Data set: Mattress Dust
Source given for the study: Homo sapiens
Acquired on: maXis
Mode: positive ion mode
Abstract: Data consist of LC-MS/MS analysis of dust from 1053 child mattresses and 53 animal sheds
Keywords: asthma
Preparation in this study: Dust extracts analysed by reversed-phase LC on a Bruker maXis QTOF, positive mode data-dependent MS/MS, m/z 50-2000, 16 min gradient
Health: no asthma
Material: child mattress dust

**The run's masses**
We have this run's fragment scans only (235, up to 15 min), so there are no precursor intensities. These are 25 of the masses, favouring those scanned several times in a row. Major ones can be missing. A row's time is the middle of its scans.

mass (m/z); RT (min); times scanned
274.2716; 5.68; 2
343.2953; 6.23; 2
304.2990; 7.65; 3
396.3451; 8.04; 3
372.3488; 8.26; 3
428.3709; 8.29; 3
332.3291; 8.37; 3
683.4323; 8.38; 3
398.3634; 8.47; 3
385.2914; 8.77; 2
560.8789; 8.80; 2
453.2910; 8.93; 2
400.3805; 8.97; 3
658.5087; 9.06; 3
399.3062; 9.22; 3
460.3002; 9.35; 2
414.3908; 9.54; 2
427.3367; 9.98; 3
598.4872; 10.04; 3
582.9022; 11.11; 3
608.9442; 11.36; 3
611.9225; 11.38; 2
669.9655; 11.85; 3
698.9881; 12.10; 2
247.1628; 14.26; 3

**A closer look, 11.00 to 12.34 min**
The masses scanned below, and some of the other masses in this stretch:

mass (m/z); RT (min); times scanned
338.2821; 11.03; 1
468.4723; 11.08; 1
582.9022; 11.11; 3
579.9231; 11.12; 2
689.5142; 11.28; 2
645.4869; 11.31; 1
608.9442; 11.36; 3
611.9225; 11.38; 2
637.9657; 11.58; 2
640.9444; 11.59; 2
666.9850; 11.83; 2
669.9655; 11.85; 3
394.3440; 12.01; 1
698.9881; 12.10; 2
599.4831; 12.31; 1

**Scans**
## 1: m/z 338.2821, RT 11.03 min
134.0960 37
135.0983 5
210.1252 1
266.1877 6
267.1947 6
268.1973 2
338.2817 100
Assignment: Likely CC(C)(C)CC(C)(C)c1ccc(Nc2ccc(C(C)(C)C)cc2)cc1 (C24H35N, [M+H]+). Estimated probability 0.75. Likely class: Benzene and substituted derivatives.
Assigned peaks: m/z 134.0960 C9H12N+ | m/z 210.1252 C15H16N+ | m/z 266.1877 C19H24N+ (*C(C)(C)c1ccc(Nc2ccc(C(C)(C)C)cc2)cc1) | m/z 338.2817 C24H36N+ precursor
Candidates for C24H35N [M+H]+, with the chance of each: CC(C)(C)CC(C)(C)c1ccc(Nc2ccc(C(C)(C)C)cc2)cc1 0.75 | something else 0.25

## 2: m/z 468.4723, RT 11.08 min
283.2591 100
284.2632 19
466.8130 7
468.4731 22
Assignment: Best ion formula, uncertain: C30H62NO2+. This scan alone may not settle the call. Much of the strong signal is not assigned to this ion.

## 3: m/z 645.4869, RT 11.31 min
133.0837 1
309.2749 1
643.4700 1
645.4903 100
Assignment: Best ion formula, uncertain: C34H70NaO9+. Another ion of the same compound would help confirm this.

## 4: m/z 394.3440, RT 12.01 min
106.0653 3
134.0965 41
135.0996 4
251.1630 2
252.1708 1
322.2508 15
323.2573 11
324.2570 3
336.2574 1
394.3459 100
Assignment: Likely DODPA, CC(C)(C)CC(C)(C)c1ccc(Nc2ccc(C(C)(C)CC(C)(C)C)cc2)cc1 (C28H43N, [M+H]+). Estimated probability 0.70. Likely class: Benzene and substituted derivatives.
Assigned peaks: m/z 106.0653 C7H8N+ | m/z 134.0965 C9H12N+ | m/z 322.2508 C23H32N+ (*C(C)(C)c1ccc(Nc2ccc(C(C)(C)CC(C)(C)C)cc2)cc1) | m/z 394.3459 C28H44N+ precursor
Candidates for C28H43N [M+H]+, with the chance of each: DODPA, CC(C)(C)CC(C)(C)c1ccc(Nc2ccc(C(C)(C)CC(C)(C)C)cc2)cc1 0.70 | CCCCCC(C)(C)c1ccc(Nc2ccc(C(C)(C)CCCCC)cc2)cc1 0.12 | CCC(C)(C)C(C)(C)c1ccc(Nc2ccc(C(C)(C)C(C)(C)CC)cc2)cc1 0.04 | something else 0.14

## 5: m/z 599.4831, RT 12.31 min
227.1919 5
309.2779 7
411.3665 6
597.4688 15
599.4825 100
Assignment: Best ion formula, uncertain: C35H67O7+. This scan alone may not settle the call.

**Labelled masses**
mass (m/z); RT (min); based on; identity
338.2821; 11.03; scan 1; likely CC(C)(C)CC(C)(C)c1ccc(Nc2ccc(C(C)(C)C)cc2)cc1, C24H35N [M+H]+, usually a lab contaminant
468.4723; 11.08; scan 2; tentatively C30H62NO2+ (the spectrum may be mixed)
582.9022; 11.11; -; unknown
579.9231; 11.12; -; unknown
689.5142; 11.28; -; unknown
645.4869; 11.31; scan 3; tentatively C34H70NaO9+
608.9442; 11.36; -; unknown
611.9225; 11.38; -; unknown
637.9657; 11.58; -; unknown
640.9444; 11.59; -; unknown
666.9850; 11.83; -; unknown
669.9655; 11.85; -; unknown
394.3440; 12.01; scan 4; likely DODPA, C28H43N [M+H]+, usually a lab contaminant
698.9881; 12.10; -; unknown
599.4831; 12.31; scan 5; tentatively C35H67O7+